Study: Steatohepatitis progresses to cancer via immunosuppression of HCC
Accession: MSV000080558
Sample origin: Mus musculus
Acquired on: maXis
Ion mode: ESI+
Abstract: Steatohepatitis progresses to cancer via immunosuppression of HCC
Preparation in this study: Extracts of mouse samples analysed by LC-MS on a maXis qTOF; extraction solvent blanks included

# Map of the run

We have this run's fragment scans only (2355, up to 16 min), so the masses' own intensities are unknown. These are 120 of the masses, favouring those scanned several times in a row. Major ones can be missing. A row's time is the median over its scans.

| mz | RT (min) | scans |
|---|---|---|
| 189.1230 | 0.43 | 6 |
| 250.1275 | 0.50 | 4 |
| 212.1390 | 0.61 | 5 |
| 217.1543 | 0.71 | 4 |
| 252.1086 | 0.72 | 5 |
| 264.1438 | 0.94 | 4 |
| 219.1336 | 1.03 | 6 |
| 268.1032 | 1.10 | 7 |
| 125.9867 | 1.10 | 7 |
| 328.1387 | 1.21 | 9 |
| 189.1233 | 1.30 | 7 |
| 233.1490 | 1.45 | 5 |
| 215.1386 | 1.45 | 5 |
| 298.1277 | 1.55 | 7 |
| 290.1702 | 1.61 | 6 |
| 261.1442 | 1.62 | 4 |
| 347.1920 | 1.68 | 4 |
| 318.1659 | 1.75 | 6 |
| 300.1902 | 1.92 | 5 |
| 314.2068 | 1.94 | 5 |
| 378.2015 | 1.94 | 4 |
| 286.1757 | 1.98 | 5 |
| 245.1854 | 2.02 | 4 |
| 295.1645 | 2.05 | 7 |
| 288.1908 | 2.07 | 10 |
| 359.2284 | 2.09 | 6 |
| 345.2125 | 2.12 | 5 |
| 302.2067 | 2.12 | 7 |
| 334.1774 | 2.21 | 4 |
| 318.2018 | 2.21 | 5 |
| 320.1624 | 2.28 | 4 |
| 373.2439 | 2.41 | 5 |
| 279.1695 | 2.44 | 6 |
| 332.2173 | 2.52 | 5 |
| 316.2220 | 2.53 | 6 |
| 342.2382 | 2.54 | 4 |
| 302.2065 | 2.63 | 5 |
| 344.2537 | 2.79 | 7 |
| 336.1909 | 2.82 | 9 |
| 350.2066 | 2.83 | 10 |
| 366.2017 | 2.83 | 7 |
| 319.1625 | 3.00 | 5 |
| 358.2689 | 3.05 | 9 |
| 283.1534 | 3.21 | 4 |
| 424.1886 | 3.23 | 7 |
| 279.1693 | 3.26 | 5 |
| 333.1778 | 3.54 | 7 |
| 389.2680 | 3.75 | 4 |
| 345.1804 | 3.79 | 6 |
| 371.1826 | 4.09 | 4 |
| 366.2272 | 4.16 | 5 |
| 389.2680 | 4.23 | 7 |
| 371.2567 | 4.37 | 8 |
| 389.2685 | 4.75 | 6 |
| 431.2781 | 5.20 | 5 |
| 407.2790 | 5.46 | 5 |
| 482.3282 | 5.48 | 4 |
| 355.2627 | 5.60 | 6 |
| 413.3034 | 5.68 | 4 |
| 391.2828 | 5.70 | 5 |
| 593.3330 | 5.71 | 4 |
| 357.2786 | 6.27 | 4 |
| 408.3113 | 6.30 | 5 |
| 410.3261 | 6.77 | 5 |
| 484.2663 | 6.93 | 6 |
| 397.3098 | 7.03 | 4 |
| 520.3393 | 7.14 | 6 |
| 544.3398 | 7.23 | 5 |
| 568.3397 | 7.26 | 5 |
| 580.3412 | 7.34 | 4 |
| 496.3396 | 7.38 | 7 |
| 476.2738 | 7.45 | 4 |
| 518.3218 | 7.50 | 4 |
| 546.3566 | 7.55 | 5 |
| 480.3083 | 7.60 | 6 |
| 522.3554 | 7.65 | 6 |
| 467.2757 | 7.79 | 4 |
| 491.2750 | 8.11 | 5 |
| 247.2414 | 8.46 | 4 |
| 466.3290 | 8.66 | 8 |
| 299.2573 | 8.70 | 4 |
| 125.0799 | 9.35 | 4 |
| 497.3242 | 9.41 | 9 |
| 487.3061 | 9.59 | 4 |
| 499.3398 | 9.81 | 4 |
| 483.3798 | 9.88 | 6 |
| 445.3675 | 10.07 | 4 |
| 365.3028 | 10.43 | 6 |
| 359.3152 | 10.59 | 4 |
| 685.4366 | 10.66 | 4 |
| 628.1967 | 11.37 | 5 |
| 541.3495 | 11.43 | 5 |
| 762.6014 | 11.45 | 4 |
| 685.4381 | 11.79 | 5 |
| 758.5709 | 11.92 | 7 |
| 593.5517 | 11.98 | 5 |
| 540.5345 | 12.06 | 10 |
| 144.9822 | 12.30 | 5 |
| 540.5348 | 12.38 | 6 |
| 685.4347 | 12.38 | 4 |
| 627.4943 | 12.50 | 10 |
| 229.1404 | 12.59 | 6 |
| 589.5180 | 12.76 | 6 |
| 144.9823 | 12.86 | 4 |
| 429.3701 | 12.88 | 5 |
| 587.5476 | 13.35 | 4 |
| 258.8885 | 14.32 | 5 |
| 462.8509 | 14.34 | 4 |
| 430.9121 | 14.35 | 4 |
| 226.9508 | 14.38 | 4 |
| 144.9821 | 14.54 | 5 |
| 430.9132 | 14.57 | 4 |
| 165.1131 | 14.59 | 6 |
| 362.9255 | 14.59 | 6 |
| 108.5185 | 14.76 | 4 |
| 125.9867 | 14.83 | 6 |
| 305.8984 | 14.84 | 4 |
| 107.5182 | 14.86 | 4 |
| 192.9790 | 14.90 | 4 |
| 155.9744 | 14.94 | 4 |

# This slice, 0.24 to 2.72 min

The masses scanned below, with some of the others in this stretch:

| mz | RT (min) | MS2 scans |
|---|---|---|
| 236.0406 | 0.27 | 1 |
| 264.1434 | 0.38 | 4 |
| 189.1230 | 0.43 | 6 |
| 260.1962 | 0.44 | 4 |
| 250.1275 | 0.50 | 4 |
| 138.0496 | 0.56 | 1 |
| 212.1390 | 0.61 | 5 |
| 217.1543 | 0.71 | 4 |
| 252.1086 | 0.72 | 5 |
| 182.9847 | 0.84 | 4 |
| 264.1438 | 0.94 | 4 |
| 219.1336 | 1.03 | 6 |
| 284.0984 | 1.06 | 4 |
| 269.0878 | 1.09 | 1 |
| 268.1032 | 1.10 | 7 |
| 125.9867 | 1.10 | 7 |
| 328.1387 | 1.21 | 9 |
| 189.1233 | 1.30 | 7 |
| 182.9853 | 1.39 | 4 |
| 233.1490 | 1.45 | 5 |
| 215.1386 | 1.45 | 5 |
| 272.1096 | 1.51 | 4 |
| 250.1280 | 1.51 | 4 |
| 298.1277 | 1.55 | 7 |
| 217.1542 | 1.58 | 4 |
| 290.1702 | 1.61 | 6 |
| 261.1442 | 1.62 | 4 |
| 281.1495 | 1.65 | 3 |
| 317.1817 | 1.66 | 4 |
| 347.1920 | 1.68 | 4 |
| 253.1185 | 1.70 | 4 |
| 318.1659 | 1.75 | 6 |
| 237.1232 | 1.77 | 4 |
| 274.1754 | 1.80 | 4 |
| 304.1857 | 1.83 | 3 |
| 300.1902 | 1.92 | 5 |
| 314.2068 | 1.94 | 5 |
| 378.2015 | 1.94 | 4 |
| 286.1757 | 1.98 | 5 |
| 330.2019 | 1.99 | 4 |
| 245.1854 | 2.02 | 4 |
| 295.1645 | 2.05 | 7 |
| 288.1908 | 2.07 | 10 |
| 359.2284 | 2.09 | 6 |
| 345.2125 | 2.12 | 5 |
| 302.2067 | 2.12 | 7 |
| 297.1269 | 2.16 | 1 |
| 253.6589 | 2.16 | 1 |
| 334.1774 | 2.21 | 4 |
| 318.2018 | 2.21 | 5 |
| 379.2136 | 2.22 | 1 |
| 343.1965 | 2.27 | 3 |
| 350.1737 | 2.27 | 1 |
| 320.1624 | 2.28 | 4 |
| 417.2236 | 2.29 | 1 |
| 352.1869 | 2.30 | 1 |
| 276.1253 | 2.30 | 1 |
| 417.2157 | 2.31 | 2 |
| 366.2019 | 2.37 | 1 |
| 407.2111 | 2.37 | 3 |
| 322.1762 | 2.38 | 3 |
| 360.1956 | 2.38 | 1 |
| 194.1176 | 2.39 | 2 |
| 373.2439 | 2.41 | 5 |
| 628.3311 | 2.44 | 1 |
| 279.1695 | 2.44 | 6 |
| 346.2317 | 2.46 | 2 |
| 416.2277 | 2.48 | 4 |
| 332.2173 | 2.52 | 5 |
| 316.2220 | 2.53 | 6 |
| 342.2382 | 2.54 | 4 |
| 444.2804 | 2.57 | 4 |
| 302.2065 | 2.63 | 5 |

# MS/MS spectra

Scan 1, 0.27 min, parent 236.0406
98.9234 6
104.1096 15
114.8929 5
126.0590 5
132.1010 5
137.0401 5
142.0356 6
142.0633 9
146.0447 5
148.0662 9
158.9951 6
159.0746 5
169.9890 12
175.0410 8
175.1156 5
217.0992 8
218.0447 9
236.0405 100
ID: Ion formula probably C6H12KN3NaO3+. Another ion of the same compound would help confirm this.

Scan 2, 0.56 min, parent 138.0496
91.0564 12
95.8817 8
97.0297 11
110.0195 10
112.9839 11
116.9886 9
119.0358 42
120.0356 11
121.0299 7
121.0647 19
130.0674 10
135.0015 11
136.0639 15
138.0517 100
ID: Precursor loses C2H4 to 110.0195.

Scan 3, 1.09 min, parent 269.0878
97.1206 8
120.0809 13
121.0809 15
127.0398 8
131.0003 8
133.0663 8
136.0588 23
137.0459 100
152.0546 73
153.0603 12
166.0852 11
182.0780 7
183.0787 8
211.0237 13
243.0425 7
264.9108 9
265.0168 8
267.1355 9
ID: Likely formula C10H12N4O5 ([M+H]+, ion C10H13N4O5+). Confidence 0.90.
Peaks:
- 120.0809: C8H10N+
- 127.0398: C6H7O3+
- 137.0459: C5H5N4O+
- 166.0852: C7H10N4O+•
- 211.0237: C7H5N3O5+•
Possible structures for C10H12N4O5 [M+H]+ (probability):
- Allopurinol riboside, OCC1OC(n2ncc3c(O)ncnc32)C(O)C1O, p=0.23
- Inosine, O=c1nc[nH]c2c1ncn2C1OC(CO)C(O)C1O, p=0.06
- 2-(hydroxymethyl)-5-purin-9-yloxyoxolane-3,4-diol, OCC1OC(On2cnc3cncnc32)C(O)C1O, p=0.05
- not listed, p=0.66

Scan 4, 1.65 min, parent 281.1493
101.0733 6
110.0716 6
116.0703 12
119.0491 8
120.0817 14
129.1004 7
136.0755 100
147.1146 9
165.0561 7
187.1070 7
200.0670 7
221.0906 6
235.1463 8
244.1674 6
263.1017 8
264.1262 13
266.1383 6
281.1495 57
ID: Likely formula C14H20N2O4 ([M+H]+, ion C14H21N2O4+). Confidence 0.91. Class: Carboxylic acids and derivatives.
Peaks:
- 116.0703: C5H10NO2+
- 119.0491: C8H7O+
- 120.0817: C8H10N+
- 136.0755: C8H10NO+
- 165.0561: C9H9O3+
- 235.1463: C13H19N2O2+ loss of CH2O2
- 281.1495: C14H21N2O4+ precursor
Possible structures for C14H20N2O4 [M+H]+ (probability):
- Tyrosyl-Valine, CC(C)C(NC(=O)C(N)Cc1ccc(O)cc1)C(=O)O, p=0.12
- CCCC(NC(=O)C(N)Cc1ccc(O)cc1)C(=O)O (in silico), p=0.05
- CCCC(N)C(=O)NC(Cc1ccc(O)cc1)C(=O)O, p=0.03
- not listed, p=0.80

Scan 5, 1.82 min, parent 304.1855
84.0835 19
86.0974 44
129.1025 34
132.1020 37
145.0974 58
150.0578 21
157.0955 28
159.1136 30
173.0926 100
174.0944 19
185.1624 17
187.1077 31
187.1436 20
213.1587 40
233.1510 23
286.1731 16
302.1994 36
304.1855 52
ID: Likely formula C13H25N3O5 ([M+H]+, ion C13H26N3O5+). Confidence 0.90.
Peaks:
- 86.0974: C5H12N+
- 129.1025: C6H13N2O+
- 132.1020: C6H14NO2+
- 145.0974: C6H13N2O2+
- 159.1136: C7H15N2O2+
- 173.0926: C7H13N2O3+
- 187.1077: C8H15N2O3+
- 187.1436: C9H19N2O2+
- 233.1510: C10H21N2O4+ loss of C3H5NO
- 304.1855: C13H26N3O5+ precursor

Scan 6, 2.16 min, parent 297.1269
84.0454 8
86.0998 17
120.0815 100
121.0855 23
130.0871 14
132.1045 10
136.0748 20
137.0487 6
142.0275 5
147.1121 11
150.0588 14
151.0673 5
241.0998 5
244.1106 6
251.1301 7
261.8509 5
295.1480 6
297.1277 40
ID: Likely formula C14H20N2O3S ([M+H]+, ion C14H21N2O3S+). Confidence 0.97. Class: Carboxylic acids and derivatives.
Peaks:
- 84.0454: C4H6NO+
- 120.0815: C8H10N+
- 130.0871: C6H12NO2+
- 150.0588: C5H12NO2S+
- 241.0998: C11H17N2O2S+ loss of C3H4O
- 297.1277: C14H21N2O3S+ precursor

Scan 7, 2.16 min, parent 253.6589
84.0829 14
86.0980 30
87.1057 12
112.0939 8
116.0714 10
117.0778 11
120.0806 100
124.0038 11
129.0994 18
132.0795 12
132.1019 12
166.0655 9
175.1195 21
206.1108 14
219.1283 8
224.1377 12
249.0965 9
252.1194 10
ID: No confident match or formula.

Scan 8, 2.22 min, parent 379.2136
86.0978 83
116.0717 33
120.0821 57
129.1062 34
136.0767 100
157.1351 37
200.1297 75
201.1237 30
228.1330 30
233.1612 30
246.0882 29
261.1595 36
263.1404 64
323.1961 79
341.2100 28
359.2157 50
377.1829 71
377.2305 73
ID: Fragments with one fitting formula: 136.0767 C8H10NO+, 120.0821 C8H10N+, 116.0717 C5H10NO2+. Commonly read as 136.0767 (tyrosine immonium), 120.0821 (phenylalanine immonium), though other structures fit.

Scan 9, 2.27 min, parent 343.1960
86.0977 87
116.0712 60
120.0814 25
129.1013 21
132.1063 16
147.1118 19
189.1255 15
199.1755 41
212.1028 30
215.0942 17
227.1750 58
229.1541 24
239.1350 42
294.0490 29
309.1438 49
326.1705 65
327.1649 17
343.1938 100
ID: Precursor loses NH3 to 326.1705. Fragments with one fitting formula: 120.0814 C8H10N+, 116.0712 C5H10NO2+, 86.0977 C5H12N+. Commonly read as 120.0814 (phenylalanine immonium), 86.0977 (leucine or isoleucine immonium), though other structures fit. Candidate ion formulas, none certain: C15H27N4O5+, score 0.40.

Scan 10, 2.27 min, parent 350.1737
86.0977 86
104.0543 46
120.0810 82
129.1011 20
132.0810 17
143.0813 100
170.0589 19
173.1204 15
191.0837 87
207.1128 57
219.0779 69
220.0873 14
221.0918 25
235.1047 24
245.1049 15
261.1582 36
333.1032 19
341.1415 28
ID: Fragments with one fitting formula: 143.0813 C6H11N2O2+, 132.0810 C9H10N+, 120.0810 C8H10N+, 86.0977 C5H12N+. Commonly read as 120.0810 (phenylalanine immonium), 86.0977 (leucine or isoleucine immonium), though other structures fit.

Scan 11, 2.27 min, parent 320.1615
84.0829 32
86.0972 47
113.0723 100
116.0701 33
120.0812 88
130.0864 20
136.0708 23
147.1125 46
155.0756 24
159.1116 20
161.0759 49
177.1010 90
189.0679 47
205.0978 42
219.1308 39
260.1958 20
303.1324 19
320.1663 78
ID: Fragments with one fitting formula: 147.1125 C6H15N2O2+, 120.0812 C8H10N+, 116.0701 C5H10NO2+, 86.0972 C5H12N+. Commonly read as 120.0812 (phenylalanine immonium), 86.0972 (leucine or isoleucine immonium), though other structures fit.

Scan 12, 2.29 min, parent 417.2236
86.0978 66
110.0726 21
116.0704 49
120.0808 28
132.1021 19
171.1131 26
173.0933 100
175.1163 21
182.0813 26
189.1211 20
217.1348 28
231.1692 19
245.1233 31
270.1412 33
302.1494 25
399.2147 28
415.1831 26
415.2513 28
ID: Precursor loses H2O to 399.2147. Fragments with one fitting formula: 120.0808 C8H10N+, 116.0704 C5H10NO2+. Commonly read as 120.0808 (phenylalanine immonium), though other structures fit.

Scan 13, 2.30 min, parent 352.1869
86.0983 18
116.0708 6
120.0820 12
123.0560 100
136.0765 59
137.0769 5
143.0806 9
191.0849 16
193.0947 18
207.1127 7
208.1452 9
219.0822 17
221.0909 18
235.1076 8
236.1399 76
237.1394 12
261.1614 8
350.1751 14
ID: Ion formula probably C17H26N3O5+. Confidence 0.59.
Peaks:
- 116.0708: C5H10NO2+
- 120.0820: C8H10N+
- 123.0560: C6H7N2O+
- 136.0765: C8H10NO+
- 207.1127: C11H15N2O2+
- 208.1452: C11H18N3O+
- 219.0822: C16H11O+
- 235.1076: C12H15N2O3+
- 236.1399: C12H18N3O2+
- 237.1394: C16H17N2+
- 261.1614: C15H21N2O2+ loss of C2H5NO3

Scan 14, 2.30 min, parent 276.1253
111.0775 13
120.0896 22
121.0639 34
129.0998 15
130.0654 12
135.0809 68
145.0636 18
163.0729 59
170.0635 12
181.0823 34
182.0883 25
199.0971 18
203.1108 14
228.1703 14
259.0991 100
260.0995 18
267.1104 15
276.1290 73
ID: Composition C12H22NO4S+; not identified further. A better scan would help confirm this.

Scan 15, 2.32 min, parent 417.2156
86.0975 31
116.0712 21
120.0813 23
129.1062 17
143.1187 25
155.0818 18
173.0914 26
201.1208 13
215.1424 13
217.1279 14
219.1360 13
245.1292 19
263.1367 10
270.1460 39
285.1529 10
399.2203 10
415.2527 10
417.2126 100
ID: Tentatively NC(Cc1ccccc1)C(=O)N1CCCC1C(=O)NCC(=O)N1CCCC1C(=O)O or a related isomer (C21H28N4O5, [M+H]+). A better scan would help confirm this. Confidence 0.52.
Peaks:
- 86.0975: C5H12N+
- 116.0712: C5H10NO2+
- 120.0813: C8H10N+
- 143.1187: C7H15N2O+
- 155.0818: C7H11N2O2+
- 219.1360: C9H19N2O4+
- 245.1292: C14H17N2O2+
- 263.1367: C9H19N4O5+
- 270.1460: C12H20N3O4+
- 417.2126: C21H29N4O5+ precursor

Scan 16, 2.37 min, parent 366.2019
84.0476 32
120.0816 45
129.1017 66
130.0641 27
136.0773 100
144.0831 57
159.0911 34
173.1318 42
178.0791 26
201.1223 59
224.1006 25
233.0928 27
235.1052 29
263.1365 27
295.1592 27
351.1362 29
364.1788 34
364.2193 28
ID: Fragments with one fitting formula: 120.0816 C8H10N+. Commonly read as 120.0816 (phenylalanine immonium), though other structures fit.

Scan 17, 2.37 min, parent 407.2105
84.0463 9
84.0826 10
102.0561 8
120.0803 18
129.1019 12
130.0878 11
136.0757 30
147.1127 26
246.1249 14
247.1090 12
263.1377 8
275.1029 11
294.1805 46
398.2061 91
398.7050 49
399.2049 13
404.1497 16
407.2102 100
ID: Fragments with one fitting formula: 147.1127 C6H15N2O2+, 120.0803 C8H10N+, 102.0561 C4H8NO2+. Commonly read as 120.0803 (phenylalanine immonium), though other structures fit.

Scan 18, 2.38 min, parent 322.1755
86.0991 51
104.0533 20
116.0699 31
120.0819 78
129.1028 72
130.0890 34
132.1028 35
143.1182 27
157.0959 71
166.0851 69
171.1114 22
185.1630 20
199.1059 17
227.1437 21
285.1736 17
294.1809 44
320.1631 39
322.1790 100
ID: Likely formula C16H23N3O4 ([M+H]+, ion C16H24N3O4+).

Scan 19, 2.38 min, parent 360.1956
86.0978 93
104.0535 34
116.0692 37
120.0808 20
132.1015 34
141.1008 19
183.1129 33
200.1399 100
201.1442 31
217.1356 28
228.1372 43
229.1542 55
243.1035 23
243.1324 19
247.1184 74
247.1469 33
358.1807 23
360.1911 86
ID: Fragments with one fitting formula: 120.0808 C8H10N+. Commonly read as 120.0808 (phenylalanine immonium), though other structures fit.

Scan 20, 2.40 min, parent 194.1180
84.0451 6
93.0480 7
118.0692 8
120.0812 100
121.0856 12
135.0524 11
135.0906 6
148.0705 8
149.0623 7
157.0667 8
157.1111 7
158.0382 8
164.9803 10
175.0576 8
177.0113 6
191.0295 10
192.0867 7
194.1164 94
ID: Fragments with one fitting formula: 120.0812 C8H10N+, 84.0451 C4H6NO+. Commonly read as 120.0812 (phenylalanine immonium), though other structures fit.

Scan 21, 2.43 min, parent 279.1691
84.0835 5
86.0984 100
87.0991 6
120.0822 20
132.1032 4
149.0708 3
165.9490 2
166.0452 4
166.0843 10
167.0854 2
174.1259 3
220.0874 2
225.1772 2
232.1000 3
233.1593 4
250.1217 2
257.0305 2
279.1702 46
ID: Composition C15H23N2O3+; not identified further. A better scan would help confirm this. Much of the strong signal is not assigned to this ion.

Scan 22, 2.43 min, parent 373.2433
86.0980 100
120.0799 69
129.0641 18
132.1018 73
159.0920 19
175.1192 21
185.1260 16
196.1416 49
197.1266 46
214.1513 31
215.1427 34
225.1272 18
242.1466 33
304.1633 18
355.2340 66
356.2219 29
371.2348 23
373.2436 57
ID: Ion formula probably C17H33N4O5+. A better scan would help confirm this.

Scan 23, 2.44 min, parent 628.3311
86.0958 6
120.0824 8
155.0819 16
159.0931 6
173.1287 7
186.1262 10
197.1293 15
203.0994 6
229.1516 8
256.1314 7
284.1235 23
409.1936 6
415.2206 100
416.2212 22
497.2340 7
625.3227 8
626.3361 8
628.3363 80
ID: Likely formula C27H45N7O10 ([M+H]+, ion C27H46N7O10+). A better scan would help confirm this. Confidence 0.80.
Peaks:
- 86.0958: C5H12N+
- 155.0819: C7H11N2O2+
- 159.0931: C10H11N2+
- 173.1287: C8H17N2O2+
- 197.1293: C10H17N2O2+
- 409.1936: C15H29N4O9+
- 415.2206: C18H31N4O7+
- 497.2340: C21H33N6O8+
- 628.3363: C27H46N7O10+ precursor

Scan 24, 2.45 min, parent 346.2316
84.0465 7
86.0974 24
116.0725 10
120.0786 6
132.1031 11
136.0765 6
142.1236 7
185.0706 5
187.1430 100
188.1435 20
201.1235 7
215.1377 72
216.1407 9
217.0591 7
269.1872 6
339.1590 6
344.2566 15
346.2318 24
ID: Ion formula probably C16H32N3O5+. A better scan would help confirm this.

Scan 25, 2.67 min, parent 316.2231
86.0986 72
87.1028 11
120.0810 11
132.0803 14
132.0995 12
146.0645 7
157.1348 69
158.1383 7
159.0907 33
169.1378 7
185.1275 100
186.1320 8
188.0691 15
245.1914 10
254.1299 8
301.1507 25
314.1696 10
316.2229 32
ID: Ion formula probably C15H30N3O4+. A better scan would help confirm this.

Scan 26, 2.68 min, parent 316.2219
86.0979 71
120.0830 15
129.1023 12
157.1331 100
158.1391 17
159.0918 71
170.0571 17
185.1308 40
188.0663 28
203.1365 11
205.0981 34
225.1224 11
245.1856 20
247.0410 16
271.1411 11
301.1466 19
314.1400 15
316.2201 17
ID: Ion formula probably C15H30N3O4+. A better scan would help confirm this.

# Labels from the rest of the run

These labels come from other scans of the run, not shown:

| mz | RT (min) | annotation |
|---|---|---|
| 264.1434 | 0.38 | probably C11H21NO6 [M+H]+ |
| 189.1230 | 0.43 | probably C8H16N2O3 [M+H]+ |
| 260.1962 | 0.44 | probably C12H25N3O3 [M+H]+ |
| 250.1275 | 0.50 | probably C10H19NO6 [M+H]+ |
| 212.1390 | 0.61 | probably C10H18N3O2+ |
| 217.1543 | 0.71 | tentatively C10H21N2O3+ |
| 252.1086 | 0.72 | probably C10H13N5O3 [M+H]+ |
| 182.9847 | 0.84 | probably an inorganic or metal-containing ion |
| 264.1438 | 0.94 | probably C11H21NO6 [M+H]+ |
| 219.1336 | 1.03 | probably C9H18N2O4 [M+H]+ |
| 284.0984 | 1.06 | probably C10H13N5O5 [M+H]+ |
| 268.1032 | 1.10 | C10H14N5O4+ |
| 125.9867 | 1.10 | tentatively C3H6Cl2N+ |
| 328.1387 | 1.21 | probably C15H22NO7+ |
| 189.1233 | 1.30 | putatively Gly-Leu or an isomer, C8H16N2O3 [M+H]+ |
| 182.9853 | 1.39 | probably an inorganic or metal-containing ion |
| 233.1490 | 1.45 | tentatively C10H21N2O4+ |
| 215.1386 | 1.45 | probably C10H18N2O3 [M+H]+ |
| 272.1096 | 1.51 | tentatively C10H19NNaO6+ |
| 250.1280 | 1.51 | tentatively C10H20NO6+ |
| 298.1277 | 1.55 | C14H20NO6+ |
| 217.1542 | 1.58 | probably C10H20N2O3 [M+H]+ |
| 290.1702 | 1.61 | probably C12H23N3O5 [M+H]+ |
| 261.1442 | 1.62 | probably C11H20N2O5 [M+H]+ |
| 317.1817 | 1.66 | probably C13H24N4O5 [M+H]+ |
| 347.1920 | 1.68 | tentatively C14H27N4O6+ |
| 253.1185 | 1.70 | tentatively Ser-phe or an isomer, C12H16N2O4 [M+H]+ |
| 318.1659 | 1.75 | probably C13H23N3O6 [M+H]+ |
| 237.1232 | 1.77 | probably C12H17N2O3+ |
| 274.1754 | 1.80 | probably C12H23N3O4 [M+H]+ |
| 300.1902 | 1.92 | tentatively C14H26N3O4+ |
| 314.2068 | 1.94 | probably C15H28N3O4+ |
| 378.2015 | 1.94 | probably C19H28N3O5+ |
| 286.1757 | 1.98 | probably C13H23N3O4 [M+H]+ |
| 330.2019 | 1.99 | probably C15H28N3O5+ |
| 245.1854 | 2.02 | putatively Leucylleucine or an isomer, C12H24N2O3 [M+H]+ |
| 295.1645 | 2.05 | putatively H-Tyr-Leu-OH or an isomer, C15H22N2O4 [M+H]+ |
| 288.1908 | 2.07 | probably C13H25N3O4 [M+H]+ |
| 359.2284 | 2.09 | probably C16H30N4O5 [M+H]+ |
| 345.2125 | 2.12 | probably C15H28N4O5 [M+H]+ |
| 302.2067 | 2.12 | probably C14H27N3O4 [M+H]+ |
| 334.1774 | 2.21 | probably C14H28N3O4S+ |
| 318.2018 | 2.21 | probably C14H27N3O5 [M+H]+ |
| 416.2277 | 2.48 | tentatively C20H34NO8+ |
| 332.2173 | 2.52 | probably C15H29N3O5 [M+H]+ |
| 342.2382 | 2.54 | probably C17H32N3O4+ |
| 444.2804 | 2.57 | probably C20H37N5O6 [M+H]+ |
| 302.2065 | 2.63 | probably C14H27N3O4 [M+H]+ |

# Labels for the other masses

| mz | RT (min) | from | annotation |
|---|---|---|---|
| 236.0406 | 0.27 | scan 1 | tentatively C6H12KN3NaO3+ |
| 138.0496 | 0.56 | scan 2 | unassigned |
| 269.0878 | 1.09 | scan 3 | probably C10H12N4O5 [M+H]+ |
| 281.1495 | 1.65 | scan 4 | probably C14H20N2O4 [M+H]+ |
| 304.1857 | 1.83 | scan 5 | probably C13H25N3O5 [M+H]+ |
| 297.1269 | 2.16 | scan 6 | probably C14H20N2O3S [M+H]+ |
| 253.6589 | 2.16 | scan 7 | unassigned |
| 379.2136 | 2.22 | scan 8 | unassigned |
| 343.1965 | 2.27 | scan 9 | unassigned |
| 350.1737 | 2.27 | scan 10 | unassigned |
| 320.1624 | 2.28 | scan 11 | unassigned |
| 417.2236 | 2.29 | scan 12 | unassigned |
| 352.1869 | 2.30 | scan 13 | tentatively C17H26N3O5+ |
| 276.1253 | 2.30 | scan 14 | probably C12H22NO4S+ |
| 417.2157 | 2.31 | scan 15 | tentatively NC(Cc1ccccc1)C(=O)N1CCCC1C(=O)NCC(=O)N1CCCC1C(=O)O or an isomer, C21H28N4O5 [M+H]+ |
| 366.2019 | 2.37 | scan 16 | unassigned |
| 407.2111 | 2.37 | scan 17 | unassigned |
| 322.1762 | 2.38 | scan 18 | probably C16H23N3O4 [M+H]+ |
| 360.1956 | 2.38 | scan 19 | unassigned |
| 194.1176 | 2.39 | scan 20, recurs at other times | unassigned (perhaps background, or a peak's tail) |
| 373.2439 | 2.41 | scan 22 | tentatively C17H33N4O5+ |
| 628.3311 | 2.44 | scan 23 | probably C27H45N7O10 [M+H]+ |
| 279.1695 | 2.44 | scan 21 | probably C15H23N2O3+ (the spectrum may be mixed) |
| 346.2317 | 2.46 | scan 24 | tentatively C16H32N3O5+ |
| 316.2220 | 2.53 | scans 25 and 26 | tentatively C15H30N3O4+ |